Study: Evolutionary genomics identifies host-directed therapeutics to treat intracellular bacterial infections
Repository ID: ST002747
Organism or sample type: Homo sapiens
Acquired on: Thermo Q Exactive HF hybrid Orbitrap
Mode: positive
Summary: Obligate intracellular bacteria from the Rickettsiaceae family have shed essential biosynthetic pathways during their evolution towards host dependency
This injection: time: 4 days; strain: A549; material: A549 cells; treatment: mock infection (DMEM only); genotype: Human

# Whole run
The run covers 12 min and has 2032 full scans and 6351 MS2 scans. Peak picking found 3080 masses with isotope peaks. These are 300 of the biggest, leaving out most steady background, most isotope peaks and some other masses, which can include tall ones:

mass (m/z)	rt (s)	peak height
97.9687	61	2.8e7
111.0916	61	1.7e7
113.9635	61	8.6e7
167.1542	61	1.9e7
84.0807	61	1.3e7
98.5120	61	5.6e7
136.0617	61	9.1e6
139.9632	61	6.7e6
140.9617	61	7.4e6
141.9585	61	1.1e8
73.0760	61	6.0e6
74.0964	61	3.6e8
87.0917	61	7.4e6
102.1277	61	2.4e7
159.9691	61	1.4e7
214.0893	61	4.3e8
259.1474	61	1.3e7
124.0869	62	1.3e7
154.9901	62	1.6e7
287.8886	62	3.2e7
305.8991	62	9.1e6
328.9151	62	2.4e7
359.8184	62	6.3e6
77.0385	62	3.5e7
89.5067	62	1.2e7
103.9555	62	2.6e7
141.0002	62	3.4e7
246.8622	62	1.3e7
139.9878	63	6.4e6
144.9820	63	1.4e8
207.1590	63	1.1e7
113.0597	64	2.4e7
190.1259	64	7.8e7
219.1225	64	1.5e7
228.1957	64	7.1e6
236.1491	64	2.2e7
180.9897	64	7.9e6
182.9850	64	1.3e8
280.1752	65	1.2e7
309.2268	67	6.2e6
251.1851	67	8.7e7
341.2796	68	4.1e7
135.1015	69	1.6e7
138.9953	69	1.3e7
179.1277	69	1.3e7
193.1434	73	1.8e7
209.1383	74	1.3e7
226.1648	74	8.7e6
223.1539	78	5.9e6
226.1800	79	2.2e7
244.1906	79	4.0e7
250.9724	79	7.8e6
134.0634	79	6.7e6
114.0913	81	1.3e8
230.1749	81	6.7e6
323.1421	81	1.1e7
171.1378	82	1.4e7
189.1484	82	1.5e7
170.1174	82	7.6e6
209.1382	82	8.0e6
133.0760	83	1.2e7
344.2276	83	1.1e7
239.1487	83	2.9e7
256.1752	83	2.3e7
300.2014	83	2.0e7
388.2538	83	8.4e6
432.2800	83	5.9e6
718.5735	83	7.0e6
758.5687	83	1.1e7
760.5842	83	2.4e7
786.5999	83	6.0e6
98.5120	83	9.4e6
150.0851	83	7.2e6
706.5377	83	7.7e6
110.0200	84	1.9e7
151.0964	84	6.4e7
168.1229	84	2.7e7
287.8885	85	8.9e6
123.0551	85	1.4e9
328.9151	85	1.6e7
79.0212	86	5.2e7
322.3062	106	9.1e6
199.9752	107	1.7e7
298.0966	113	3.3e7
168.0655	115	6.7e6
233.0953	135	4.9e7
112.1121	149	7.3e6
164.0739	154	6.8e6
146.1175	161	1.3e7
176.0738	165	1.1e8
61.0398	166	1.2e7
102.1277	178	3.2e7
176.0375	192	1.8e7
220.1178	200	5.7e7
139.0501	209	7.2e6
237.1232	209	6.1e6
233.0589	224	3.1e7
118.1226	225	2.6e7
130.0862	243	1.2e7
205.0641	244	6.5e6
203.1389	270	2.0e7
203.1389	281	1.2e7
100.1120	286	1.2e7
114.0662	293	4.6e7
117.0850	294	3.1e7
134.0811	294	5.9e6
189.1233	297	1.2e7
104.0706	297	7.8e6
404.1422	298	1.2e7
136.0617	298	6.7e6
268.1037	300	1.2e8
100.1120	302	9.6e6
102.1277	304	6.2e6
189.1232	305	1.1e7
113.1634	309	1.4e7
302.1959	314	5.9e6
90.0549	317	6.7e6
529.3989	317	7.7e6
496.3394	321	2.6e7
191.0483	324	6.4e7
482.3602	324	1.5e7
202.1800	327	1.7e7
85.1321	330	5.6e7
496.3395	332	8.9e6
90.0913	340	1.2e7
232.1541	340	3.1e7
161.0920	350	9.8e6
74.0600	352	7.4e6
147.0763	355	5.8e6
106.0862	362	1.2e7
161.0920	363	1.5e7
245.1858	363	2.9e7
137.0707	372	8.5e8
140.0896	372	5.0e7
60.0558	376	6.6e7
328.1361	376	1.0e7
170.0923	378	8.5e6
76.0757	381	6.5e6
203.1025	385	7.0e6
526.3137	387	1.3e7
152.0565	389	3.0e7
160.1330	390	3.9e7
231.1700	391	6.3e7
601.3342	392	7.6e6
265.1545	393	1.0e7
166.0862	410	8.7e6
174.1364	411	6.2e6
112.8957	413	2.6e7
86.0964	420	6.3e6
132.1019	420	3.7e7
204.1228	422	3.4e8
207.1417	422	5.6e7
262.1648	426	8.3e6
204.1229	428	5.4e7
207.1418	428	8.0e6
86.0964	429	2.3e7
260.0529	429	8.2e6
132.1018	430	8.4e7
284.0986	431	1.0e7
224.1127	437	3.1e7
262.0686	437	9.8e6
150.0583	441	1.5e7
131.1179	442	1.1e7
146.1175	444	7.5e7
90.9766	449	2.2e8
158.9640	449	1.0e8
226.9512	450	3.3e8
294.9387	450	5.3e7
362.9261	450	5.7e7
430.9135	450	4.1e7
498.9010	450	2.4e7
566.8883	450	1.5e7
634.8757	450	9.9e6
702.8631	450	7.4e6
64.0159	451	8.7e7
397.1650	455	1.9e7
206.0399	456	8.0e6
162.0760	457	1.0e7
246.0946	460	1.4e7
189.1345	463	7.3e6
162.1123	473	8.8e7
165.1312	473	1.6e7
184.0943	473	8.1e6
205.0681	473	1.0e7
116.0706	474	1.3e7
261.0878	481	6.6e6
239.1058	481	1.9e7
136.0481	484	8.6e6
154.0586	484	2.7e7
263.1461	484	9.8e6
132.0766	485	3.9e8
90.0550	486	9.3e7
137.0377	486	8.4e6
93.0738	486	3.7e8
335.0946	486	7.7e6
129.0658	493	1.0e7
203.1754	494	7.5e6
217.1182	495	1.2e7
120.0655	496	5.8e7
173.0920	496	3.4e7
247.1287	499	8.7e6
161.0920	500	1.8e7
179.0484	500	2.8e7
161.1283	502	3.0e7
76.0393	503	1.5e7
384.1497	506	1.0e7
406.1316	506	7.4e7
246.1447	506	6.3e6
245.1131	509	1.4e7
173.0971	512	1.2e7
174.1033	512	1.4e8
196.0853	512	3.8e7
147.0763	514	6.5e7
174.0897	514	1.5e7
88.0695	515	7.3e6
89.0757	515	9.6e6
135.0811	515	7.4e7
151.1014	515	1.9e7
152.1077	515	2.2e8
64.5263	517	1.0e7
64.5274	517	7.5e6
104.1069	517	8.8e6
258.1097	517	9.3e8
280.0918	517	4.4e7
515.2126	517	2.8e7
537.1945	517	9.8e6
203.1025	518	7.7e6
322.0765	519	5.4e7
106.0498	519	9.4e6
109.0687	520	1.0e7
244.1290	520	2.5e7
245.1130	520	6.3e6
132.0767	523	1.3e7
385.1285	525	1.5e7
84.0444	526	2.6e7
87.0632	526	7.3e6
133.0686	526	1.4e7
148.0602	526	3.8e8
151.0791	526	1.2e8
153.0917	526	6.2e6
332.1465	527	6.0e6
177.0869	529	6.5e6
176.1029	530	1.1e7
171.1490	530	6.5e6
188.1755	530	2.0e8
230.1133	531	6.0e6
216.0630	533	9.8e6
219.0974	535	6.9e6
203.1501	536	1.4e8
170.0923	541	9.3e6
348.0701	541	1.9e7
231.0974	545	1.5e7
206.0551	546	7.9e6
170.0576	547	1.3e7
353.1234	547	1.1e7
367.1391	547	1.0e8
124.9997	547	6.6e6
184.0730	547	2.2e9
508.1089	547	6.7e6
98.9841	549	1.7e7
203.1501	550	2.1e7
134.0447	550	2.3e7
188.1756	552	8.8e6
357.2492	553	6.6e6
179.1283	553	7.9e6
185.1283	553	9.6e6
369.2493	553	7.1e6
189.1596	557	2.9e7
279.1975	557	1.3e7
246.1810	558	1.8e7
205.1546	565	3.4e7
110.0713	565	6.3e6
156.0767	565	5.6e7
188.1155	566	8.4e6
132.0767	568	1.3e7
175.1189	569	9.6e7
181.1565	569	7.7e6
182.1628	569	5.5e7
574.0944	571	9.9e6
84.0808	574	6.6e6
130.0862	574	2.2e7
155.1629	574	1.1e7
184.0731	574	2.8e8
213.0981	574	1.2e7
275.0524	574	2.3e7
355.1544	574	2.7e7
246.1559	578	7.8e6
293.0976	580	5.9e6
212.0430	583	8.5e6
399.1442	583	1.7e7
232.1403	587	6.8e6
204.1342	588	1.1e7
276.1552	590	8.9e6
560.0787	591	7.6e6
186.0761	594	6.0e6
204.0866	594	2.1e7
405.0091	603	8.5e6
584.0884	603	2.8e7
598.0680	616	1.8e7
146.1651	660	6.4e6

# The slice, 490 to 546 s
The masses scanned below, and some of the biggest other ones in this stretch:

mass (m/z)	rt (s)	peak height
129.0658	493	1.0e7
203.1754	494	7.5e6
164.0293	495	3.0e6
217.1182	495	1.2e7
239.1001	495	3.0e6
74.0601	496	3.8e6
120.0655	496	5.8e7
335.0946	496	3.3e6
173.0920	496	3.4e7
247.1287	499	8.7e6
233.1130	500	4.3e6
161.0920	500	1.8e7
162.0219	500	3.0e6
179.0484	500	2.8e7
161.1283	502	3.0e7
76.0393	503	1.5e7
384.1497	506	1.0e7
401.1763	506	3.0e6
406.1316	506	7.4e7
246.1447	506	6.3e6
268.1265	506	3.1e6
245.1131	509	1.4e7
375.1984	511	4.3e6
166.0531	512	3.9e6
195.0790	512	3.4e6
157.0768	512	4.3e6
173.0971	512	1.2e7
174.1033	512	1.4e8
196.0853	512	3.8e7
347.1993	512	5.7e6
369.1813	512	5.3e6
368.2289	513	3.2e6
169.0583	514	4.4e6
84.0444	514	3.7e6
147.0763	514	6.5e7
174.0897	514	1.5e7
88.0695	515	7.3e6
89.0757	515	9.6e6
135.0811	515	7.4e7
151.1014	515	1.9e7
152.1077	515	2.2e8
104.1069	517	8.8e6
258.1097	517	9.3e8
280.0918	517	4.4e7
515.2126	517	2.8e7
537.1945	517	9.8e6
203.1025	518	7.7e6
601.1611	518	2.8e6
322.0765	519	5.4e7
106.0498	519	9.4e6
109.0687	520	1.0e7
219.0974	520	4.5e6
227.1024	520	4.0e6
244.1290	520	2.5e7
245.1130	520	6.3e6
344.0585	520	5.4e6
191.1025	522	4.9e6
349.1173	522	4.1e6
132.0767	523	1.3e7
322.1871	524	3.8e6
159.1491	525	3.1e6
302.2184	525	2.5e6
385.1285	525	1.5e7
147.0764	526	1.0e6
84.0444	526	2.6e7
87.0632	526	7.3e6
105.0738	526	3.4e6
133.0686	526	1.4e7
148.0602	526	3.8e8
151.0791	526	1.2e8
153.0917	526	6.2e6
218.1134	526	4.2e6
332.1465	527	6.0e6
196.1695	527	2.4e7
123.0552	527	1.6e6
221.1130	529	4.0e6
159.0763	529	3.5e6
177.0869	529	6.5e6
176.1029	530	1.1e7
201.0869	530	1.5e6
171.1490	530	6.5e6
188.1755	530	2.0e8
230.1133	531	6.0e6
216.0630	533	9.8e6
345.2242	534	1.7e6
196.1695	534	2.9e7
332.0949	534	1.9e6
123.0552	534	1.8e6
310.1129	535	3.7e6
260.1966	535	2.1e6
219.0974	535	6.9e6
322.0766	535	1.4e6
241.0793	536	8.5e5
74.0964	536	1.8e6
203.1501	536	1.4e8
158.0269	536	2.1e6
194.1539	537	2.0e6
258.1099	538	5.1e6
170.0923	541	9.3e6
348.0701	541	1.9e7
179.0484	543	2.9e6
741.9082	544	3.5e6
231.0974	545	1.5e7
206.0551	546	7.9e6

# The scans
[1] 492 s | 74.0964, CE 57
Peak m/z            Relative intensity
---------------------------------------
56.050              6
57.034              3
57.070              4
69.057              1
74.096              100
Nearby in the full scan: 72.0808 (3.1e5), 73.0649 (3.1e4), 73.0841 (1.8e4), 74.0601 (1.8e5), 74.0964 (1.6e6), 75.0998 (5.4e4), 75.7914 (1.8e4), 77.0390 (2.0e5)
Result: The ion is C4H12N+.

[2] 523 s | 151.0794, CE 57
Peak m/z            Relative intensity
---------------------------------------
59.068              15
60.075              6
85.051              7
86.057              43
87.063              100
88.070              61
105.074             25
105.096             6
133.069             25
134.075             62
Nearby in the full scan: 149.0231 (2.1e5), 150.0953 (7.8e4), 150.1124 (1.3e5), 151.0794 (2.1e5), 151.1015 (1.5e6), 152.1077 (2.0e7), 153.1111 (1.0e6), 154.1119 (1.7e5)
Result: Precursor loses CH2O2 + H2O to 87.063. The spectrum may be mixed.

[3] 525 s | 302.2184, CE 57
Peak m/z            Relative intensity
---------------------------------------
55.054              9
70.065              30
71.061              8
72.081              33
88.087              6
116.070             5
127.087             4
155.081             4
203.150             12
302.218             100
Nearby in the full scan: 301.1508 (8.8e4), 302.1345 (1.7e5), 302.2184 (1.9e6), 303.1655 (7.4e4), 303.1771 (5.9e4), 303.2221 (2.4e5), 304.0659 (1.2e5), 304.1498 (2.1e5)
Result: Level 3: related to the [M+H]+ ion of Valylarginine, CC(C)C(N)C(=O)NC(CCCN=C(N)N)C(=O)O, with +C2H4 (+28.0313 Da). 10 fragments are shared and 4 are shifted. So [M+H]+ of C13H27N5O3. The scaffold is a hypothesis.
Assigned peaks: 55.054 = C4H7+; 70.065 = C4H8N+; 72.081 = C4H10N+; 88.087 = C3H10N3+; 116.070 = C5H10NO2+; 127.087 = C6H11N2O+; 203.150 = C8H19N4O2+ (C5H9NO lost); 302.218 = C13H28N5O3+ (precursor)

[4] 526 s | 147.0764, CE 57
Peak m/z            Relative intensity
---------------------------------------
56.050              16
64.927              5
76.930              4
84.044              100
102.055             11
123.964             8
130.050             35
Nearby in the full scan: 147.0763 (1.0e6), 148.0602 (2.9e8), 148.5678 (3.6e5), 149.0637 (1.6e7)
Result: The ion is C5H11N2O3+.
Assigned peaks: 56.050 = C3H6N+ (C2H5NO3 lost); 84.044 = C4H6NO+ (CH5NO2 lost); 102.055 = C4H8NO2+ (CH3NO lost); 130.050 = C5H8NO3+ (NH3 lost)

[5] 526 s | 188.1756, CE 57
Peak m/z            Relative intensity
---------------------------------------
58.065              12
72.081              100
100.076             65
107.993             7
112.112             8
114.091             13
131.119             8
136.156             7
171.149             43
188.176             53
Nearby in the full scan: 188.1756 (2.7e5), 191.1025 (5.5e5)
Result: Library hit: N1-Acetylspermidine; C9H21N3O; [M+H]+; CC(=O)NCCCNCCCCN.
Assigned peaks: 58.065 = C3H8N+; 72.081 = C4H10N+; 100.076 = C5H10NO+ (C4H12N2 lost); 112.112 = C7H14N+ (C2H8N2O lost); 114.091 = C6H12NO+ (C3H10N2 lost); 131.119 = C6H15N2O+ (C3H7N lost); 171.149 = C9H19N2O+ (NH3 lost); 188.176 = C9H22N3O+ (precursor)

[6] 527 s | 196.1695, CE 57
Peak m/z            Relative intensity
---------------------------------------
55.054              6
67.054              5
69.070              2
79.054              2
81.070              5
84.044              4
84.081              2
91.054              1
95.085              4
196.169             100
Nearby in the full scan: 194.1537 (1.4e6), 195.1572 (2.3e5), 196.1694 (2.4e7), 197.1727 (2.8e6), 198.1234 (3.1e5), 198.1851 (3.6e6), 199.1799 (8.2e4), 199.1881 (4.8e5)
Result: Ion C12H22NO+, likely [M+H]+ of C12H21NO; structure open.
Assigned peaks: 55.054 = C4H7+; 67.054 = C5H7+; 69.070 = C5H9+; 79.054 = C6H7+; 81.070 = C6H9+; 84.044 = C4H6NO+; 84.081 = C5H10N+; 91.054 = C7H7+; 95.085 = C7H11+; 196.169 = C12H22NO+ (precursor)
Ranked candidates for C12H21NO [M+H]+: 5-[(E)-oct-1-enyl]pyrrolidin-2-one, CCCCCCC=CC1CCC(=O)N1 (17%); other (83%)

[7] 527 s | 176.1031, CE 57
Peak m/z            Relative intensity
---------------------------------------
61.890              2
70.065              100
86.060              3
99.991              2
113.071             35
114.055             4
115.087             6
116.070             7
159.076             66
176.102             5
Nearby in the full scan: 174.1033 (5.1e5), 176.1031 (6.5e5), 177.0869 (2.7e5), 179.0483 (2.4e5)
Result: [M+H]+, C6H13N3O3, NC(=O)NCCCC(N)C(=O)O, Citrulline [level 2].
Assigned peaks: 70.065 = C4H8N+; 113.071 = C5H9N2O+ (CH5NO2 lost); 114.055 = C5H8NO2+ (CH6N2O lost); 115.087 = C5H11N2O+ (CH3NO2 lost); 116.070 = C5H10NO2+ (CH4N2O lost); 159.076 = C6H11N2O3+ (NH3 lost); 176.102 = C6H14N3O3+ (precursor)

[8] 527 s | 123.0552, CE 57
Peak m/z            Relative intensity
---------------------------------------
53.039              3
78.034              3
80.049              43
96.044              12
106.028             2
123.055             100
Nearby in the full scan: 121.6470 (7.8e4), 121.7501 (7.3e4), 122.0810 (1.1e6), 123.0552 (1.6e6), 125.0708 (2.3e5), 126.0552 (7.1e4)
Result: [M+H]+ of Nicotinamide (C6H6N2O); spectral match. NC(=O)c1cccnc1.
Assigned peaks: 53.039 = C4H5+ (C2H2N2O lost); 78.034 = C5H4N+ (CH3NO lost); 80.049 = C5H6N+ (HNCO lost); 96.044 = C5H6NO+ (HCN lost); 106.028 = C6H4NO+ (NH3 lost); 123.055 = C6H7N2O+ (precursor)

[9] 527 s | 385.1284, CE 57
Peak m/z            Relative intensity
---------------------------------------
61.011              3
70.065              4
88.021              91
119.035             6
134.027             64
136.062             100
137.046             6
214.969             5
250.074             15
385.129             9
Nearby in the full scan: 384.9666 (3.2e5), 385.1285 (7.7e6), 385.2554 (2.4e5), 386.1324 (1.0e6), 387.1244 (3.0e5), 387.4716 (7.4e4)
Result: [M+H]+, C14H20N6O5S, Nc1ncnc2c1ncn2C1OC(CSCCC(N)C(=O)O)C(O)C1O, S-adenosylhomocysteine [level 2].
Assigned peaks: 88.021 = C3H6NS+; 119.035 = C5H3N4+; 134.027 = C4H8NO2S+; 136.062 = C5H6N5+ protonated adenine; 137.046 = C5H5N4O+; 250.074 = C9H16NO5S+; 385.129 = C14H21N6O5S+ (precursor)

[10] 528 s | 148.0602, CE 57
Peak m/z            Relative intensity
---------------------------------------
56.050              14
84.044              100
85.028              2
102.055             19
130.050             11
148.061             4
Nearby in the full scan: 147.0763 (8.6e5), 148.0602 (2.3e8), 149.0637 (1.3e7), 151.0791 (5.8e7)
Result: C5H9NO4, seen as [M+H]+; assigned to glutamic acid, NC(CCC(=O)O)C(=O)O.
Assigned peaks: 56.050 = C3H6N+ (C2H4O4 lost); 84.044 = C4H6NO+ (CH2O2 + H2O lost); 102.055 = C4H8NO2+ (CH2O2 lost); 130.050 = C5H8NO3+ (H2O lost); 148.061 = C5H10NO4+ (precursor)
Ranked candidates for C5H9NO4 [M+H]+: glutamic acid, NC(CCC(=O)O)C(=O)O (93%); other (7%)

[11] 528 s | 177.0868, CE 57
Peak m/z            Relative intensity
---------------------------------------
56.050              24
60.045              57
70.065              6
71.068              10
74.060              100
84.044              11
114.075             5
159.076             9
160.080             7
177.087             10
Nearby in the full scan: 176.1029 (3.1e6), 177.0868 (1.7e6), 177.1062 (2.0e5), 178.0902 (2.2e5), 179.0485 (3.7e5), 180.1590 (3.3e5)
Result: Ion C6H13N2O4+, likely [M+H]+ of C6H12N2O4; structure open.
Assigned peaks: 56.050 = C3H6N+; 60.045 = C2H6NO+; 70.065 = C4H8N+; 74.060 = C3H8NO+; 84.044 = C4H6NO+ (C2H7NO3 lost); 159.076 = C6H11N2O3+ (H2O lost); 177.087 = C6H13N2O4+ (precursor)
Ranked candidates for C6H12N2O4 [M+H]+: H-Thr-Gly-OH, CC(O)C(N)C(=O)NCC(=O)O (19%); Glycyl-dl-threonine, CC(O)C(NC(=O)CN)C(=O)O (12%); H-ser-ala-oh, CC(NC(=O)C(N)CO)C(=O)O (4%); CNC(CO)C(=O)NCC(=O)O (in silico) (3%); other (62%)

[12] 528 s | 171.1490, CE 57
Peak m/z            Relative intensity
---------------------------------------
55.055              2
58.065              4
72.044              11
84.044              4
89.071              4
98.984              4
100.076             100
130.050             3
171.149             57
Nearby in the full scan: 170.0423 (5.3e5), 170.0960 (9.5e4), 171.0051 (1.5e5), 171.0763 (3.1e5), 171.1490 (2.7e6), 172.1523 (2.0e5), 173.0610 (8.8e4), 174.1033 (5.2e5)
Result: Elutes with scan 5, and together they fit one molecule, C9H21N3O, as [M+H]+ there and [M+H-NH3]+ here. The ion is then C9H19N2O+.
Assigned peaks: 58.065 = C3H8N+; 72.044 = C3H6NO+ (C6H13N lost); 84.044 = C4H6NO+ (C5H13N lost); 100.076 = C5H10NO+ (C4H9N lost); 171.149 = C9H19N2O+ (precursor)

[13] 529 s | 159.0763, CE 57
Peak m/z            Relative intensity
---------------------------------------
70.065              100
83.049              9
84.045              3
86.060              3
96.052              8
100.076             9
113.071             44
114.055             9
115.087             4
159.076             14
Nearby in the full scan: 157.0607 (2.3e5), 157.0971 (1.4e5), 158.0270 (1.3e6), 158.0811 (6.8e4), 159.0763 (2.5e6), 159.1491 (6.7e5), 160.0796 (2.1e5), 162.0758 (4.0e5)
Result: Elutes with scan 7, and together they fit one molecule, C6H13N3O3, as [M+H]+ there and [M+H-NH3]+ here. The ion is then C6H11N2O3+.
Assigned peaks: 70.065 = C4H8N+ (C2H3NO3 lost); 83.049 = C5H7O+ (CH4N2O2 lost); 100.076 = C5H10NO+ (CHNO2 lost); 113.071 = C5H9N2O+ (CH2O2 lost); 114.055 = C5H8NO2+ (CH3NO lost); 159.076 = C6H11N2O3+ (precursor)

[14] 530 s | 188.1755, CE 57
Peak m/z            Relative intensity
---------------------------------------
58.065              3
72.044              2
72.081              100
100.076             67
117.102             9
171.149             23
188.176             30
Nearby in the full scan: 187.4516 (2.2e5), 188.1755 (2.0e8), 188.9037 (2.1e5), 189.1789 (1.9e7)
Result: Putatively N1-Acetylspermidine (C9H21N3O, [M+H]+): CC(=O)NCCCNCCCCN.
Assigned peaks: 58.065 = C3H8N+; 72.044 = C3H6NO+; 72.081 = C4H10N+; 100.076 = C5H10NO+ (C4H12N2 lost); 117.102 = C5H13N2O+ (C4H9N lost); 171.149 = C9H19N2O+ (NH3 lost); 188.176 = C9H22N3O+ (precursor)

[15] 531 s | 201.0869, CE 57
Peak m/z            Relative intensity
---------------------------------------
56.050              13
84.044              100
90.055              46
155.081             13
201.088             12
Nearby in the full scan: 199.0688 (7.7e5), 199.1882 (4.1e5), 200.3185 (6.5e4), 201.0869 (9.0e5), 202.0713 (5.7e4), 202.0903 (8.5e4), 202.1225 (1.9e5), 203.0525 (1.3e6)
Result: The ion is C8H13N2O4+. Likely class: Carboxylic acids and derivatives.
Assigned peaks: 56.050 = C3H6N+; 84.044 = C4H6NO+; 90.055 = C3H8NO2+; 155.081 = C7H11N2O2+ (CH2O2 lost); 201.088 = C8H13N2O4+ (precursor)

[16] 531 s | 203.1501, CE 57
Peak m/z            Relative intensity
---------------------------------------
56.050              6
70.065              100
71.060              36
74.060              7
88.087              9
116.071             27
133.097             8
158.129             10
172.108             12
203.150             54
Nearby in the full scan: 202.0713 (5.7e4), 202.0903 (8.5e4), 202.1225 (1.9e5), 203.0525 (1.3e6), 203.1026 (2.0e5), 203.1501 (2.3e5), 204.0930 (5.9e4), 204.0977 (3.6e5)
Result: [M+H]+ of Symmetric dimethylarginine (C8H18N4O2); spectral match. CN=C(NC)NCCCC(N)C(=O)O.
Assigned peaks: 70.065 = C4H8N+; 71.060 = C3H7N2+; 88.087 = C3H10N3+; 116.071 = C5H10NO2+ (C3H9N3 lost); 133.097 = C5H13N2O2+ (C3H6N2 lost); 158.129 = C7H16N3O+ (CH3NO lost); 172.108 = C7H14N3O2+ (CH5N lost); 203.150 = C8H19N4O2+ (precursor)

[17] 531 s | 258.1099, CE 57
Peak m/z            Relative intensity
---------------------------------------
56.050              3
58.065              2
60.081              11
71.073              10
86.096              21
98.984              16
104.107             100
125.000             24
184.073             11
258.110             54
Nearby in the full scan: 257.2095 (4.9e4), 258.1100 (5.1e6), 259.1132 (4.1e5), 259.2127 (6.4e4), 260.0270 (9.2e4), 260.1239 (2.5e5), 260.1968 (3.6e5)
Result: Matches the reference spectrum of Glycero-3-phosphocholine. Formula C8H20NO6P, ion [M+H]+, structure C[N+](C)(C)CCOP(=O)([O-])OCC(O)CO.
Assigned peaks: 56.050 = C3H6N+; 58.065 = C3H8N+; 60.081 = C3H10N+; 86.096 = C5H12N+; 98.984 = H4O4P+; 104.107 = C5H14NO+; 125.000 = C2H6O4P+; 184.073 = C5H15NO4P+ (C3H6O2 lost); 258.110 = C8H21NO6P+ (precursor)

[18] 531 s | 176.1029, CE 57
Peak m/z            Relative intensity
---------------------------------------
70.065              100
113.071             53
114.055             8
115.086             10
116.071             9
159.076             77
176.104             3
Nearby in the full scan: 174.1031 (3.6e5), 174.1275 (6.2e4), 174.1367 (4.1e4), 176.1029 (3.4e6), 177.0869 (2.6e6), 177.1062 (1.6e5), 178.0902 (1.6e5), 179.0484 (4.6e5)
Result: Citrulline, C6H13N3O3, [M+H]+, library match (level 2). SMILES NC(=O)NCCCC(N)C(=O)O.
Assigned peaks: 70.065 = C4H8N+; 113.071 = C5H9N2O+ (CH5NO2 lost); 114.055 = C5H8NO2+ (CH6N2O lost); 115.086 = C5H11N2O+ (CH3NO2 lost); 116.071 = C5H10NO2+ (CH4N2O lost); 159.076 = C6H11N2O3+ (NH3 lost); 176.104 = C6H14N3O3+ (precursor)

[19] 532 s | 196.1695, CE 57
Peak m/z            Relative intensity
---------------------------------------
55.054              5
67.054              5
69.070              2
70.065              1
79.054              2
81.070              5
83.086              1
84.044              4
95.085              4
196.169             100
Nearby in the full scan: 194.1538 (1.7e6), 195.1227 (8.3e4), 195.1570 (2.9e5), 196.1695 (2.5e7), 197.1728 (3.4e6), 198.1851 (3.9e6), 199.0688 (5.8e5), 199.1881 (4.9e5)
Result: Ion C12H22NO+, likely [M+H]+ of C12H21NO; structure open.
Assigned peaks: 55.054 = C4H7+; 67.054 = C5H7+; 69.070 = C5H9+; 70.065 = C4H8N+; 79.054 = C6H7+; 81.070 = C6H9+; 83.086 = C6H11+; 84.044 = C4H6NO+; 95.085 = C7H11+; 196.169 = C12H22NO+ (precursor)
Ranked candidates for C12H21NO [M+H]+: 5-[(E)-oct-1-enyl]pyrrolidin-2-one, CCCCCCC=CC1CCC(=O)N1 (17%); other (83%)

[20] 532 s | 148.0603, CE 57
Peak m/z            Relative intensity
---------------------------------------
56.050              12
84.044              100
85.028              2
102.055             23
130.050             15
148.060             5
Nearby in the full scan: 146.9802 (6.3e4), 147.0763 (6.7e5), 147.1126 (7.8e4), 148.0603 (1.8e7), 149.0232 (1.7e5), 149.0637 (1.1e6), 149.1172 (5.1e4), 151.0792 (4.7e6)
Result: Putatively glutamic acid (C5H9NO4, [M+H]+): NC(CCC(=O)O)C(=O)O.
Assigned peaks: 56.050 = C3H6N+ (C2H4O4 lost); 84.044 = C4H6NO+ (CH2O2 + H2O lost); 85.028 = C4H5O2+ (CH5NO2 lost); 102.055 = C4H8NO2+ (CH2O2 lost); 130.050 = C5H8NO3+ (H2O lost); 148.060 = C5H10NO4+ (precursor)

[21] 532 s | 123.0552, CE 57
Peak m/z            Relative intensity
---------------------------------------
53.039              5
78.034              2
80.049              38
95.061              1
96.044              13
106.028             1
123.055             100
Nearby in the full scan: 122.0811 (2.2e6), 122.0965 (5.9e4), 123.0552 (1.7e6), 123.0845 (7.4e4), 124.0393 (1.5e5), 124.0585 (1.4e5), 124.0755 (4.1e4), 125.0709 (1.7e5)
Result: [M+H]+ of Nicotinamide (C6H6N2O); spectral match. NC(=O)c1cccnc1 Regioisomers cannot be ruled out by MS2.
Assigned peaks: 53.039 = C4H5+ (C2H2N2O lost); 78.034 = C5H4N+ (CH3NO lost); 80.049 = C5H6N+ (HNCO lost); 96.044 = C5H6NO+ (HCN lost); 106.028 = C6H4NO+ (NH3 lost); 123.055 = C6H7N2O+ (precursor)

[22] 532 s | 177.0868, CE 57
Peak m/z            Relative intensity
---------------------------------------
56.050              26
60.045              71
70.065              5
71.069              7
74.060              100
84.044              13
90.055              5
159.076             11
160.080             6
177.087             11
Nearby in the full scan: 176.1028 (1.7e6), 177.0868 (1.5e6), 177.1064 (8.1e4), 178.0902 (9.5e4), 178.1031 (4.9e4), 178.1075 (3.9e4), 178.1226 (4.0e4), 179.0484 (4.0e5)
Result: Ion C6H13N2O4+, likely [M+H]+ of C6H12N2O4; structure open.
Assigned peaks: 56.050 = C3H6N+; 60.045 = C2H6NO+; 70.065 = C4H8N+; 74.060 = C3H8NO+; 84.044 = C4H6NO+ (C2H7NO3 lost); 90.055 = C3H8NO2+ (C3H5NO2 lost); 159.076 = C6H11N2O3+ (H2O lost); 177.087 = C6H13N2O4+ (precursor)
Ranked candidates for C6H12N2O4 [M+H]+: H-ser-ala-oh, CC(NC(=O)C(N)CO)C(=O)O (59%); other (41%)

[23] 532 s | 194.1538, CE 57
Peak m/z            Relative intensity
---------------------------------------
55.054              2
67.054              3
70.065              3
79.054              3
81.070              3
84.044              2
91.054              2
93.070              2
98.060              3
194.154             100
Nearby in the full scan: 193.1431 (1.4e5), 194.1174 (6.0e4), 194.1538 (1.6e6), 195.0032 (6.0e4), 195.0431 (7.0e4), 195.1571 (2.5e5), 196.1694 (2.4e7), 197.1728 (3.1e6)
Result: Ion C12H20NO+, likely [M+H]+ of C12H19NO; structure open.
Assigned peaks: 55.054 = C4H7+; 67.054 = C5H7+; 70.065 = C4H8N+; 79.054 = C6H7+; 81.070 = C6H9+; 84.044 = C4H6NO+; 91.054 = C7H7+; 93.070 = C7H9+; 98.060 = C5H8NO+ (C7H12 lost); 194.154 = C12H20NO+ (precursor)
Ranked candidates for C12H19NO [M+H]+: 1-azatricyclo[7.3.1.05,13]tridecan-2-one, O=C1CCC2CCCC3CCCN1C32 (15%); 4-methyl-9-azatricyclo[7.3.0.03,5]dodecan-8-one, CC1C2CCC(=O)N3CCCC3CC12 (6%); C=CCC1CCCC(=O)N2CCCC12 (5%); other (74%)

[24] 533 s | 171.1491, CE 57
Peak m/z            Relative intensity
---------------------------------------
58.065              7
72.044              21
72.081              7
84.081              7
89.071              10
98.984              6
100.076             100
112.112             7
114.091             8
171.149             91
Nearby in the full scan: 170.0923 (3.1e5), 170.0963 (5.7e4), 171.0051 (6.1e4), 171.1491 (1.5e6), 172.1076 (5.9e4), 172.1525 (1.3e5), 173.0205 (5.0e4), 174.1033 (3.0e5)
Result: Elutes with scan 5, and the two masses fit one molecule, C9H21N3O, as [M+H]+ there and [M+H-NH3]+ here. That would make the ion C9H19N2O+.
Assigned peaks: 58.065 = C3H8N+; 72.044 = C3H6NO+ (C6H13N lost); 72.081 = C4H10N+ (C5H9NO lost); 84.081 = C5H10N+ (C4H9NO lost); 89.071 = C3H9N2O+ (C6H10 lost); 100.076 = C5H10NO+ (C4H9N lost); 112.112 = C7H14N+ (C2H5NO lost); 114.091 = C6H12NO+ (C3H7N lost); 171.149 = C9H19N2O+ (precursor)

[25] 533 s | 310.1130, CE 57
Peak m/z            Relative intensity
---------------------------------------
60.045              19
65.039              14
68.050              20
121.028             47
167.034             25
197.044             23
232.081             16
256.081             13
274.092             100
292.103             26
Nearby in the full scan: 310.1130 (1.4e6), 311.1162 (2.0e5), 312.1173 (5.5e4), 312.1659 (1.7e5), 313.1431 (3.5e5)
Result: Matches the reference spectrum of N-acetylneuraminate. Formula C11H19NO9, ion [M+H]+, structure CC(=O)NC1C(O)CC(O)(C(=O)O)OC1C(O)C(O)CO. The spectrum does not separate it from Aceneuramic acid (CC(=O)NC(C(O)CC(=O)C(=O)O)C(O)C(O)C(O)CO).
Assigned peaks: 60.045 = C2H6NO+; 65.039 = C5H5+; 68.050 = C4H6N+; 121.028 = C7H5O2+; 167.034 = C8H7O4+; 197.044 = C9H9O5+; 232.081 = C9H14NO6+ (C2H6O3 lost); 256.081 = C11H14NO6+ (3 H2O lost); 274.092 = C11H16NO7+ (2 H2O lost); 292.103 = C11H18NO8+ (H2O lost)

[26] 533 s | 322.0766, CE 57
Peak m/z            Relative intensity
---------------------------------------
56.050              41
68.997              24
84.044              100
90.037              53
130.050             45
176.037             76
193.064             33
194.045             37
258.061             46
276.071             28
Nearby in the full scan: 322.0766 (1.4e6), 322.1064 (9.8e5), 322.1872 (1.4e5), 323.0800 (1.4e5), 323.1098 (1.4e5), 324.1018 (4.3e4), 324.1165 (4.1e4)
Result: Ion C11H16NO10+, likely [M+H]+ of C11H15NO10; structure open. Likely class: Carboxylic acids and derivatives.
Assigned peaks: 56.050 = C3H6N+; 68.997 = C3HO2+; 84.044 = C4H6NO+; 130.050 = C5H8NO3+; 194.045 = C9H8NO4+; 258.061 = C10H12NO7+ (CH2O2 + H2O lost); 276.071 = C10H14NO8+ (CH2O2 lost)
Ranked candidates for C11H15NO10 [M+H]+: O=C(O)CCC(NC(=O)CC(O)(CC(=O)O)C(=O)O)C(=O)O (15%); O=C(O)CCC(NC(=O)C(O)(CC(=O)O)CC(=O)O)C(=O)O (14%); other (71%)

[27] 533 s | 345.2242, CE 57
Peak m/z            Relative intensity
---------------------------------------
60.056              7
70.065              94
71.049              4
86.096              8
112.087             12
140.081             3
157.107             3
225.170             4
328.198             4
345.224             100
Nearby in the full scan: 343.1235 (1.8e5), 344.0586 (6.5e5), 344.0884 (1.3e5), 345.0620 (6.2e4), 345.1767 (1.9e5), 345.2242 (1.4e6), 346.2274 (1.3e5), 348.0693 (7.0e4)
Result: Ion C14H29N6O4+, likely [M+H]+ of C14H28N6O4; structure open. Likely class: Polypeptides.
Assigned peaks: 70.065 = C4H8N+; 71.049 = C4H7O+; 86.096 = C5H12N+; 112.087 = C5H10N3+; 225.170 = C11H21N4O+; 328.198 = C14H26N5O4+ (NH3 lost); 345.224 = C14H29N6O4+ (precursor)
Ranked candidates for C14H28N6O4 [M+H]+: Arg-Ile-Gly, CCC(C)C(NC(=O)C(N)CCCN=C(N)N)C(=O)NCC(=O)O (29%); other (71%)

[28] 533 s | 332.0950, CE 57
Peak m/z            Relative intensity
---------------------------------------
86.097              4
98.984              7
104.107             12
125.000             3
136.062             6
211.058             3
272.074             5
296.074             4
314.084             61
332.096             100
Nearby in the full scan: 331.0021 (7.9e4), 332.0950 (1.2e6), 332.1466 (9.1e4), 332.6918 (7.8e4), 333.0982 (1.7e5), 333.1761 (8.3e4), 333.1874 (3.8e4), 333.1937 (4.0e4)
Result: Elutes with scan 25, and together they fit one molecule, C11H19NO9, as [M+H]+ there and [M+Na]+ here. The ion is then C11H19NNaO9+.
Assigned peaks: 86.097 = C5H12N+; 104.107 = C5H14NO+; 211.058 = C8H12NaO5+; 272.074 = C9H15NNaO7+ (C2H4O2 lost); 314.084 = C11H17NNaO8+ (H2O lost); 332.096 = C11H19NNaO9+ (precursor)

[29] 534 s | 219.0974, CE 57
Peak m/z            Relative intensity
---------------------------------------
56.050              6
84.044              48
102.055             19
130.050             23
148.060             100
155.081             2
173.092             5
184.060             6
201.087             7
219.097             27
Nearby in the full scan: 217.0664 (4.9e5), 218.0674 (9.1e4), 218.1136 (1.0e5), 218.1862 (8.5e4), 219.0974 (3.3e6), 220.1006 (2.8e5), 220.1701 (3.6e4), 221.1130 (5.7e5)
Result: Likely Alanine glutamate, CC(N)C(=O)NC(CCC(=O)O)C(=O)O or a close isomer (C8H14N2O5, [M+H]+).
Assigned peaks: 56.050 = C3H6N+; 84.044 = C4H6NO+; 102.055 = C4H8NO2+; 130.050 = C5H8NO3+ (C3H7NO2 lost); 148.060 = C5H10NO4+ (C3H5NO lost); 173.092 = C7H13N2O3+ (CH2O2 lost); 184.060 = C8H10NO4+ (H2O + NH3 lost); 201.087 = C8H13N2O4+ (H2O lost); 219.097 = C8H15N2O5+ (precursor)

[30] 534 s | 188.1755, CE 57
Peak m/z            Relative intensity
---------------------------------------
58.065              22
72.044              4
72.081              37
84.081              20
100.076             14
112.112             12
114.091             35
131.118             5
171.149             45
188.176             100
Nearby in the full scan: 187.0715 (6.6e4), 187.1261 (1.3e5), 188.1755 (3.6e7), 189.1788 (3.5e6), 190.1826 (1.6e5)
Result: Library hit: N8-Acetylspermidine; C9H21N3O; [M+H]+; CC(O)=NCCCCNCCCN.
Assigned peaks: 58.065 = C3H8N+; 72.044 = C3H6NO+; 72.081 = C4H10N+; 84.081 = C5H10N+; 100.076 = C5H10NO+ (C4H12N2 lost); 112.112 = C7H14N+ (C2H8N2O lost); 114.091 = C6H12NO+ (C3H10N2 lost); 131.118 = C6H15N2O+ (C3H7N lost); 171.149 = C9H19N2O+ (NH3 lost); 188.176 = C9H22N3O+ (precursor)

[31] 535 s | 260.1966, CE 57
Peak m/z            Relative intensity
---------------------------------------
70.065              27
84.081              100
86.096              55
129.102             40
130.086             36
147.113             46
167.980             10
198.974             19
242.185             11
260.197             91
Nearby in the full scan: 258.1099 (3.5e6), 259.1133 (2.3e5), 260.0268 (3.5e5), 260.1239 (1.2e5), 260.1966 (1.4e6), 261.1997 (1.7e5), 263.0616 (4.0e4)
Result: Ion C12H26N3O3+, likely [M+H]+ of C12H25N3O3; structure open.
Assigned peaks: 70.065 = C4H8N+; 84.081 = C5H10N+; 86.096 = C5H12N+; 129.102 = C6H13N2O+; 130.086 = C6H12NO2+; 147.113 = C6H15N2O2+; 242.185 = C12H24N3O2+ (H2O lost); 260.197 = C12H26N3O3+ (precursor)

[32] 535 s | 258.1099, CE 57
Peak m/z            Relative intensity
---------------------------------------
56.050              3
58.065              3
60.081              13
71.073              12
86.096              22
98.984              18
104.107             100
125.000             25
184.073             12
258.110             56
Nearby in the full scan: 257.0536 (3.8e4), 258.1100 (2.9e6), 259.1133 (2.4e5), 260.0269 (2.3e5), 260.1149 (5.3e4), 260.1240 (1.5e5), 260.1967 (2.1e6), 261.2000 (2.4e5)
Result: Level 2: Glycero-3-phosphocholine | C8H20NO6P | [M+H]+ | [N+](C)(C)(C)CCOP(=O)([O-])OCC(O)CO.
Assigned peaks: 56.050 = C3H6N+; 58.065 = C3H8N+; 60.081 = C3H10N+; 86.096 = C5H12N+; 98.984 = H4O4P+; 104.107 = C5H14NO+; 125.000 = C2H6O4P+; 184.073 = C5H15NO4P+ (C3H6O2 lost); 258.110 = C8H21NO6P+ (precursor)

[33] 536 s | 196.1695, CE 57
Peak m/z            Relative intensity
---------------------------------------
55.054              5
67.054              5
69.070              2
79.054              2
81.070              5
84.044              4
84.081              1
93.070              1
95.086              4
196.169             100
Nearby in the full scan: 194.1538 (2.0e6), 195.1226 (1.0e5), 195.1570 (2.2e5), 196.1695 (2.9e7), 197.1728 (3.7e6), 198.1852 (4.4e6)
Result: The ion is C12H22NO+.
Assigned peaks: 55.054 = C4H7+; 67.054 = C5H7+; 69.070 = C5H9+; 79.054 = C6H7+; 81.070 = C6H9+; 84.044 = C4H6NO+; 84.081 = C5H10N+; 93.070 = C7H9+; 95.086 = C7H11+; 196.169 = C12H22NO+ (precursor)

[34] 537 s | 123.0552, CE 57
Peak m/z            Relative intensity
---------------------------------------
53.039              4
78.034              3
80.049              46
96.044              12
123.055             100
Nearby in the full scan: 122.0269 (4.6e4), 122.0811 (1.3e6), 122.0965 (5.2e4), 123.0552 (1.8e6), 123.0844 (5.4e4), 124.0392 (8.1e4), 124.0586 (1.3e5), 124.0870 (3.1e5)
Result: [M+H]+ of C6H6N2O, probably Nicotinamide, NC(=O)c1cccnc1.
Assigned peaks: 53.039 = C4H5+ (C2H2N2O lost); 78.034 = C5H4N+ (CH3NO lost); 80.049 = C5H6N+ (HNCO lost); 96.044 = C5H6NO+ (HCN lost); 123.055 = C6H7N2O+ (precursor)
Ranked candidates for C6H6N2O [M+H]+: Nicotinamide, NC(=O)c1cccnc1 (88%); other (12%)

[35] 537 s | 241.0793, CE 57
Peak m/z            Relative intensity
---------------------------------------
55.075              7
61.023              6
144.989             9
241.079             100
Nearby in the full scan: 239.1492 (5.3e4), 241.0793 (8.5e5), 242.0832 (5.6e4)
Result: Elutes with scan 29, and together they fit one molecule, C8H14N2O5, as [M+H]+ there and [M+Na]+ here. The ion is then C8H14N2NaO5+.

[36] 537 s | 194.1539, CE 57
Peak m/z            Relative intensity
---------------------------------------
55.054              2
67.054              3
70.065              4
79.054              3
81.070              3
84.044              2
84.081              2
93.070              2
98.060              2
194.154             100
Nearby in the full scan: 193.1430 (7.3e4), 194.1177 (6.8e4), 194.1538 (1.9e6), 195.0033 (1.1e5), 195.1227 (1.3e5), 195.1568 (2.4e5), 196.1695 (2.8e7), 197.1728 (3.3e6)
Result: Ion C12H20NO+, likely [M+H]+ of C12H19NO; structure open.
Assigned peaks: 55.054 = C4H7+; 67.054 = C5H7+; 70.065 = C4H8N+; 79.054 = C6H7+; 81.070 = C6H9+; 84.044 = C4H6NO+; 84.081 = C5H10N+; 93.070 = C7H9+; 98.060 = C5H8NO+ (C7H12 lost); 194.154 = C12H20NO+ (precursor)
Ranked candidates for C12H19NO [M+H]+: 1-azatricyclo[7.3.1.05,13]tridecan-2-one, O=C1CCC2CCCC3CCCN1C32 (15%); 4-methyl-9-azatricyclo[7.3.0.03,5]dodecan-8-one, CC1C2CCC(=O)N3CCCC3CC12 (6%); C=CCC1CCCC(=O)N2CCCC12 (5%); other (74%)

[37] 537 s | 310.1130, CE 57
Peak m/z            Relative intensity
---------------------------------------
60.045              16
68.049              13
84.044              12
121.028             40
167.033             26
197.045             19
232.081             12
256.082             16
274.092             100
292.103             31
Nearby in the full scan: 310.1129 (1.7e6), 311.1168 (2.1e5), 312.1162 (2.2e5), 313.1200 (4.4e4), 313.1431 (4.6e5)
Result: [M+H]+, C11H19NO9, CC(=O)NC1C(O)CC(O)(C(=O)O)OC1C(O)C(O)CO, N-acetylneuraminate [level 2] The isomer Aceneuramic acid (CC(=O)NC(C(O)CC(=O)C(=O)O)C(O)C(O)C(O)CO) fits about as well.
Assigned peaks: 60.045 = C2H6NO+; 68.049 = C4H6N+; 84.044 = C4H6NO+; 121.028 = C7H5O2+; 167.033 = C8H7O4+; 197.045 = C9H9O5+; 232.081 = C9H14NO6+ (C2H6O3 lost); 256.082 = C11H14NO6+ (3 H2O lost); 274.092 = C11H16NO7+ (2 H2O lost); 292.103 = C11H18NO8+ (H2O lost)

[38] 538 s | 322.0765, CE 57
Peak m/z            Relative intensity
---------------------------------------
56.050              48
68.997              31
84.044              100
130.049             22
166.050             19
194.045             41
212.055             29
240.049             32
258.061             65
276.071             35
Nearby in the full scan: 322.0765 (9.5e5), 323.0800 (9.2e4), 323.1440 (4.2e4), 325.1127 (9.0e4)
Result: Ion C11H16NO10+, likely [M+H]+ of C11H15NO10; structure open.
Assigned peaks: 56.050 = C3H6N+; 68.997 = C3HO2+; 84.044 = C4H6NO+; 130.049 = C5H8NO3+; 166.050 = C8H8NO3+; 194.045 = C9H8NO4+; 212.055 = C9H10NO5+; 240.049 = C10H10NO6+; 258.061 = C10H12NO7+ (CH2O2 + H2O lost); 276.071 = C10H14NO8+ (CH2O2 lost)
Ranked candidates for C11H15NO10 [M+H]+: O=C(O)CCC(NC(=O)CC(O)(CC(=O)O)C(=O)O)C(=O)O (37%); O=C(O)CCC(NC(=O)C(O)(CC(=O)O)CC(=O)O)C(=O)O (11%); NC(CCC(=O)O)C(=O)OC(CC(=O)O)(CC(=O)O)C(=O)O (6%); other (46%)

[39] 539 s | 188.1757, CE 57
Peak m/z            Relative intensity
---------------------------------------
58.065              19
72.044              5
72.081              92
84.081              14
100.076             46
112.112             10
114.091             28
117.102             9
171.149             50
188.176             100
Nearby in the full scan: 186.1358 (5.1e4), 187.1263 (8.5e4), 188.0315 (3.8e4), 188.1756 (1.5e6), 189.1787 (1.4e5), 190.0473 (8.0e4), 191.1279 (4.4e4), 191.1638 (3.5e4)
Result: C9H21N3O, seen as [M+H]+; assigned to N8-Acetylspermidine, CC(=O)NCCCCNCCCN.
Assigned peaks: 58.065 = C3H8N+; 72.044 = C3H6NO+; 72.081 = C4H10N+; 84.081 = C5H10N+; 100.076 = C5H10NO+ (C4H12N2 lost); 112.112 = C7H14N+ (C2H8N2O lost); 114.091 = C6H12NO+ (C3H10N2 lost); 117.102 = C5H13N2O+ (C4H9N lost); 171.149 = C9H19N2O+ (NH3 lost); 188.176 = C9H22N3O+ (precursor)
Ranked candidates for C9H21N3O [M+H]+: N8-Acetylspermidine, CC(=O)NCCCCNCCCN (95%); other (5%)

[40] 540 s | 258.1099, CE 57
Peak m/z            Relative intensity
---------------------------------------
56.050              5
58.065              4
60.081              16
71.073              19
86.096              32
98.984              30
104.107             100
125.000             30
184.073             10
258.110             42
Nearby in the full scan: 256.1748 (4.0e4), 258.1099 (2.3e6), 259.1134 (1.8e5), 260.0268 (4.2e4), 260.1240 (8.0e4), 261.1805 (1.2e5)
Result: Putatively Glycero-3-phosphocholine (C8H20NO6P, [M+H]+): C[N+](C)(C)CCOP(=O)([O-])OCC(O)CO.
Assigned peaks: 56.050 = C3H6N+; 58.065 = C3H8N+; 60.081 = C3H10N+; 86.096 = C5H12N+; 98.984 = H4O4P+; 104.107 = C5H14NO+; 125.000 = C2H6O4P+; 184.073 = C5H15NO4P+ (C3H6O2 lost); 258.110 = C8H21NO6P+ (precursor)

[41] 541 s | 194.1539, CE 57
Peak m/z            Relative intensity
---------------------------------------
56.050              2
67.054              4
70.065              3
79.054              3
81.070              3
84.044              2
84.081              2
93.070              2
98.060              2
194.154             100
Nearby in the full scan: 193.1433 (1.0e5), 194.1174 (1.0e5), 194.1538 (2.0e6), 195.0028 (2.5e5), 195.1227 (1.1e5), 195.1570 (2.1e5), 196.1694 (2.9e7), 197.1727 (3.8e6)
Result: Ion C12H20NO+, likely [M+H]+ of C12H19NO; structure open.
Assigned peaks: 56.050 = C3H6N+; 67.054 = C5H7+; 70.065 = C4H8N+; 79.054 = C6H7+; 81.070 = C6H9+; 84.044 = C4H6NO+; 84.081 = C5H10N+; 93.070 = C7H9+; 98.060 = C5H8NO+ (C7H12 lost); 194.154 = C12H20NO+ (precursor)
Ranked candidates for C12H19NO [M+H]+: 1-azatricyclo[7.3.1.05,13]tridecan-2-one, O=C1CCC2CCCC3CCCN1C32 (15%); 4-methyl-9-azatricyclo[7.3.0.03,5]dodecan-8-one, CC1C2CCC(=O)N3CCCC3CC12 (6%); C=CCC1CCCC(=O)N2CCCC12 (5%); other (74%)

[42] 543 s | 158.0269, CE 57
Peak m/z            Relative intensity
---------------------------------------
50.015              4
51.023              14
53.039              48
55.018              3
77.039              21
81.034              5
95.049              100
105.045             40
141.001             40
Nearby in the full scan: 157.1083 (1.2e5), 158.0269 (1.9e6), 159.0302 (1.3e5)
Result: [M+H]+, C6H7NO2S, N=S(=O)(O)c1ccccc1, Benzenesulfonamide [level 2].
Assigned peaks: 51.023 = C4H3+; 53.039 = C4H5+; 55.018 = C3H3O+; 77.039 = C6H5+ phenyl; 81.034 = C5H5O+ (CH3NOS lost); 95.049 = C6H7O+ (HNOS lost); 141.001 = C6H5O2S+ (NH3 lost)

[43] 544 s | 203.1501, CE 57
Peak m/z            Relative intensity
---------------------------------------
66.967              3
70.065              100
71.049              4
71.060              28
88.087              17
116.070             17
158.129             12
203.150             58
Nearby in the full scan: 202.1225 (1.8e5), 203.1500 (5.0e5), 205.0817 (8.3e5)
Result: C8H18N4O2, seen as [M+H]+; assigned to Symmetric dimethylarginine, CN=C(NC)NCCCC(N)C(=O)O.
Assigned peaks: 70.065 = C4H8N+; 71.060 = C3H7N2+; 88.087 = C3H10N3+; 116.070 = C5H10NO2+ (C3H9N3 lost); 158.129 = C7H16N3O+ (CH3NO lost); 203.150 = C8H19N4O2+ (precursor)
Ranked candidates for C8H18N4O2 [M+H]+: Symmetric dimethylarginine, CN=C(NC)NCCCC(N)C(=O)O (92%); other (8%)

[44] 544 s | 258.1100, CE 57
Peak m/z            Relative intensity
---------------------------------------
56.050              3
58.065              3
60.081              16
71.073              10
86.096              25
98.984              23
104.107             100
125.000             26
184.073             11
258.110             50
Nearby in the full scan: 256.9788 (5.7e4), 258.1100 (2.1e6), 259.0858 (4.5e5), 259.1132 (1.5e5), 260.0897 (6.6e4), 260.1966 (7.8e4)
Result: C8H20NO6P, seen as [M+H]+. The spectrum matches Glycero-3-phosphocholine, C[N+](C)(C)CCOP(=O)([O-])OCC(O)CO (MSI level 2).
Assigned peaks: 56.050 = C3H6N+; 58.065 = C3H8N+; 60.081 = C3H10N+; 86.096 = C5H12N+; 98.984 = H4O4P+; 104.107 = C5H14NO+; 125.000 = C2H6O4P+; 184.073 = C5H15NO4P+ (C3H6O2 lost); 258.110 = C8H21NO6P+ (precursor)

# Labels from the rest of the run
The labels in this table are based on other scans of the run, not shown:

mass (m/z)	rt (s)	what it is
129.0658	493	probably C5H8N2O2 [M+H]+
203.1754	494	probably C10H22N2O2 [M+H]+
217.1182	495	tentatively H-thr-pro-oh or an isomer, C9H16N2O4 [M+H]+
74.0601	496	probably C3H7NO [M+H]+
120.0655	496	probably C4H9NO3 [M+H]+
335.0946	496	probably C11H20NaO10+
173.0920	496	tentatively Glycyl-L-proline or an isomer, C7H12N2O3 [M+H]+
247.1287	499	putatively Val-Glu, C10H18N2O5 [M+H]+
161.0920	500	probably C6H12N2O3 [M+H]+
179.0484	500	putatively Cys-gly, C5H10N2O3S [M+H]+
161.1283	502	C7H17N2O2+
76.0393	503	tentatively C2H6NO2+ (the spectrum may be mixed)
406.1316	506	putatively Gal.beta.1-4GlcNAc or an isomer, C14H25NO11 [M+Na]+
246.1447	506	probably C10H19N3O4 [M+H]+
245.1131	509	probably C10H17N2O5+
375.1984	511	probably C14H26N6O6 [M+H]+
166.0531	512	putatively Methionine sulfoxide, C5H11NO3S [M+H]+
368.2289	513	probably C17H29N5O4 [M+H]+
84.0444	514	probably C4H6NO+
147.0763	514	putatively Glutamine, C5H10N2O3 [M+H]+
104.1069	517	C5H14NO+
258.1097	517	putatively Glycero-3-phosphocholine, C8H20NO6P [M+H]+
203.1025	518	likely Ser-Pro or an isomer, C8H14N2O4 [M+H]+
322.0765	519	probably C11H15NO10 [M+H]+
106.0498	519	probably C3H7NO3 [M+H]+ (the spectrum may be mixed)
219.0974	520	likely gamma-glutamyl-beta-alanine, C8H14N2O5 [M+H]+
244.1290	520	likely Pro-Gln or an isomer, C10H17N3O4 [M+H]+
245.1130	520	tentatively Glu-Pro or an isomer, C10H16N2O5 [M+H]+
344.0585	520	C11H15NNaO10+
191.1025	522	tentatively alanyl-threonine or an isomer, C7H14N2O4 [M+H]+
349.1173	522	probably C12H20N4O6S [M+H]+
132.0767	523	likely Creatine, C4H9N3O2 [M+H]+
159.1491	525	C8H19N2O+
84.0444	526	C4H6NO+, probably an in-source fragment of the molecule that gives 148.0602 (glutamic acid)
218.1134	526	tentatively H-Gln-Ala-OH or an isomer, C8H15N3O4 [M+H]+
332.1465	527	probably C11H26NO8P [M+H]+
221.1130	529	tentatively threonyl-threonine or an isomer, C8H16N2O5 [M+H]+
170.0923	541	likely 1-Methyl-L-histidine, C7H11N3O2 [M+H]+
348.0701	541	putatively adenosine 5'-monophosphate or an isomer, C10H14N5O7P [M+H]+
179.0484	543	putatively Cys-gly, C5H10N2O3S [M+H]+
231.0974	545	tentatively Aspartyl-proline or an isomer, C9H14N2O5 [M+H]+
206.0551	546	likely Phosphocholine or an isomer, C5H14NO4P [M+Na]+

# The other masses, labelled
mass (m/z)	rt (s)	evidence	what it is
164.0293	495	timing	probably [M+2Na-H]+ of the molecule that gives 120.0655 (C4H9NO3)
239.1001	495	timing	probably [M+Na]+ of the molecule that gives 217.1182 (tentatively H-thr-pro-oh or an isomer)
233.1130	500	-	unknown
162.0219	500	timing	probably [M+H-NH3]+ of the molecule that gives 179.0484 (putatively Cys-gly)
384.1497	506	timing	probably [M+H]+ of the molecule that gives 406.1316 (putatively Gal.beta.1-4GlcNAc or an isomer)
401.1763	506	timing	probably [M+NH4]+ of the molecule that gives 406.1316 (putatively Gal.beta.1-4GlcNAc or an isomer)
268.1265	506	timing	probably [M+Na]+ of the molecule that gives 246.1447 (C10H19N3O4)
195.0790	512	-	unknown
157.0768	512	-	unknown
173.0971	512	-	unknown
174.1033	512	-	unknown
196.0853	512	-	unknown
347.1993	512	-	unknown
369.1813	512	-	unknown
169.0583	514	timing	probably [M+Na]+ of the molecule that gives 147.0763 (putatively Glutamine)
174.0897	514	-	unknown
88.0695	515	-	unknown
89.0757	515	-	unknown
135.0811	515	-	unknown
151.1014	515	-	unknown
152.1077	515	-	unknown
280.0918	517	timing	probably [M+Na]+ of the molecule that gives 258.1097 (putatively Glycero-3-phosphocholine)
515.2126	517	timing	probably [2M+H]+ of the molecule that gives 258.1097 (putatively Glycero-3-phosphocholine)
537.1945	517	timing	probably [2M+Na]+ of the molecule that gives 258.1097 (putatively Glycero-3-phosphocholine)
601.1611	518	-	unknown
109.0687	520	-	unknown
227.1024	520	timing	probably [M+H-NH3]+ of the molecule that gives 244.1290 (likely Pro-Gln or an isomer)
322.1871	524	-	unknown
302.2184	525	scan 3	probably C13H27N5O3 [M+H]+
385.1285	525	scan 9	putatively S-adenosylhomocysteine, C14H20N6O5S [M+H]+
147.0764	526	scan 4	C5H11N2O3+
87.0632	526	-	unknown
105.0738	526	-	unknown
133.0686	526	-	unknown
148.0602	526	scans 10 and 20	glutamic acid, C5H9NO4 [M+H]+
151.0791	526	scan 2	unknown
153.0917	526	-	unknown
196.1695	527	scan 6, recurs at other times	probably C12H21NO [M+H]+ (perhaps background, or a peak's tail)
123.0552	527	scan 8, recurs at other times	putatively Nicotinamide, C6H6N2O [M+H]+ (perhaps background, or a peak's tail)
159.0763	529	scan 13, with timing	probably [M+H-NH3]+ of the molecule that gives 176.1029 (putatively Citrulline)
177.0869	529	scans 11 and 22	probably C6H12N2O4 [M+H]+
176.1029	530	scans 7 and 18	putatively Citrulline, C6H13N3O3 [M+H]+
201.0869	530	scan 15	C8H13N2O4+
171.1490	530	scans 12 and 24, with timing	probably [M+H-NH3]+ of the molecule that gives 188.1755 (putatively N1-Acetylspermidine)
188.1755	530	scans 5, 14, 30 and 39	putatively N1-Acetylspermidine, C9H21N3O [M+H]+
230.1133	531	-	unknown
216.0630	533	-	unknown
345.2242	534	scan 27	probably C14H28N6O4 [M+H]+
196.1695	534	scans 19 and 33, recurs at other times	probably C12H21NO [M+H]+ (perhaps background, or a peak's tail)
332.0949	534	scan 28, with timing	probably [M+Na]+ of the molecule that gives 310.1129 (putatively N-acetylneuraminate or an isomer)
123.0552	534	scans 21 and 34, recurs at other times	putatively Nicotinamide, C6H6N2O [M+H]+ (perhaps background, or a peak's tail)
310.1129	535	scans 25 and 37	putatively N-acetylneuraminate or an isomer, C11H19NO9 [M+H]+
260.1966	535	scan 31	probably C12H25N3O3 [M+H]+
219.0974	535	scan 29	likely Alanine glutamate or an isomer, C8H14N2O5 [M+H]+
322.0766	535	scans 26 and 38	probably C11H15NO10 [M+H]+
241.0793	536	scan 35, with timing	probably [M+Na]+ of the molecule that gives 219.0974 (likely Alanine glutamate or an isomer)
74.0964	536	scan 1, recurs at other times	probably C4H12N+ (perhaps background, or a peak's tail)
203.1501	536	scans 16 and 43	putatively Symmetric dimethylarginine, C8H18N4O2 [M+H]+
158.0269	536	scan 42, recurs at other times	putatively Benzenesulfonamide, C6H7NO2S [M+H]+ (perhaps background, or a peak's tail)
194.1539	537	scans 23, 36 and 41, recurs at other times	probably C12H19NO [M+H]+ (perhaps background, or a peak's tail)
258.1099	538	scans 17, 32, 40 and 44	putatively Glycero-3-phosphocholine, C8H20NO6P [M+H]+
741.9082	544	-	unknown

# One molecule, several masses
- At 495 s, 2 masses probably come from one molecule, tentatively H-thr-pro-oh or an isomer (C9H16N2O4): 217.1182 [M+H]+ and 239.1001 [M+Na]+.
- At 496 s, 2 masses probably come from one molecule, C4H9NO3: 120.0655 [M+H]+ and 164.0293 [M+2Na-H]+.
- At 500 s, 2 masses probably come from one molecule, putatively Cys-gly (C5H10N2O3S): 179.0484 [M+H]+ and 162.0219 [M+H-NH3]+.
- At 506 s, 3 masses probably come from one molecule, putatively Gal.beta.1-4GlcNAc or an isomer (C14H25NO11): 406.1316 [M+Na]+, 384.1497 [M+H]+ and 401.1763 [M+NH4]+.
- At 506 s, 2 masses probably come from one molecule, C10H19N3O4: 246.1447 [M+H]+ and 268.1265 [M+Na]+.
- At 514 s, 2 masses probably come from one molecule, putatively Glutamine (C5H10N2O3): 147.0763 [M+H]+ and 169.0583 [M+Na]+.
- At 517 s, 4 masses probably come from one molecule, putatively Glycero-3-phosphocholine (C8H20NO6P): 258.1097 [M+H]+, 280.0918 [M+Na]+, 515.2126 [2M+H]+ and 537.1945 [2M+Na]+.
- At 520 s, 2 masses probably come from one molecule, likely Pro-Gln or an isomer (C10H17N3O4): 244.1290 [M+H]+ and 227.1024 [M+H-NH3]+.
- At 526 s, 2 masses probably come from one molecule, glutamic acid (C5H9NO4): 148.0602 [M+H]+ and 84.0444 fragment.
- At 530 s, 2 masses probably come from one molecule, putatively Citrulline (C6H13N3O3): 176.1029 [M+H]+ and 159.0763 [M+H-NH3]+.
- At 530 s, 2 masses probably come from one molecule, putatively N1-Acetylspermidine (C9H21N3O): 188.1755 [M+H]+ and 171.1490 [M+H-NH3]+.
- At 535 s, 2 masses probably come from one molecule, putatively N-acetylneuraminate or an isomer (C11H19NO9): 310.1129 [M+H]+ and 332.0949 [M+Na]+.
- At 535 s, 2 masses probably come from one molecule, likely Alanine glutamate or an isomer (C8H14N2O5): 219.0974 [M+H]+ and 241.0793 [M+Na]+.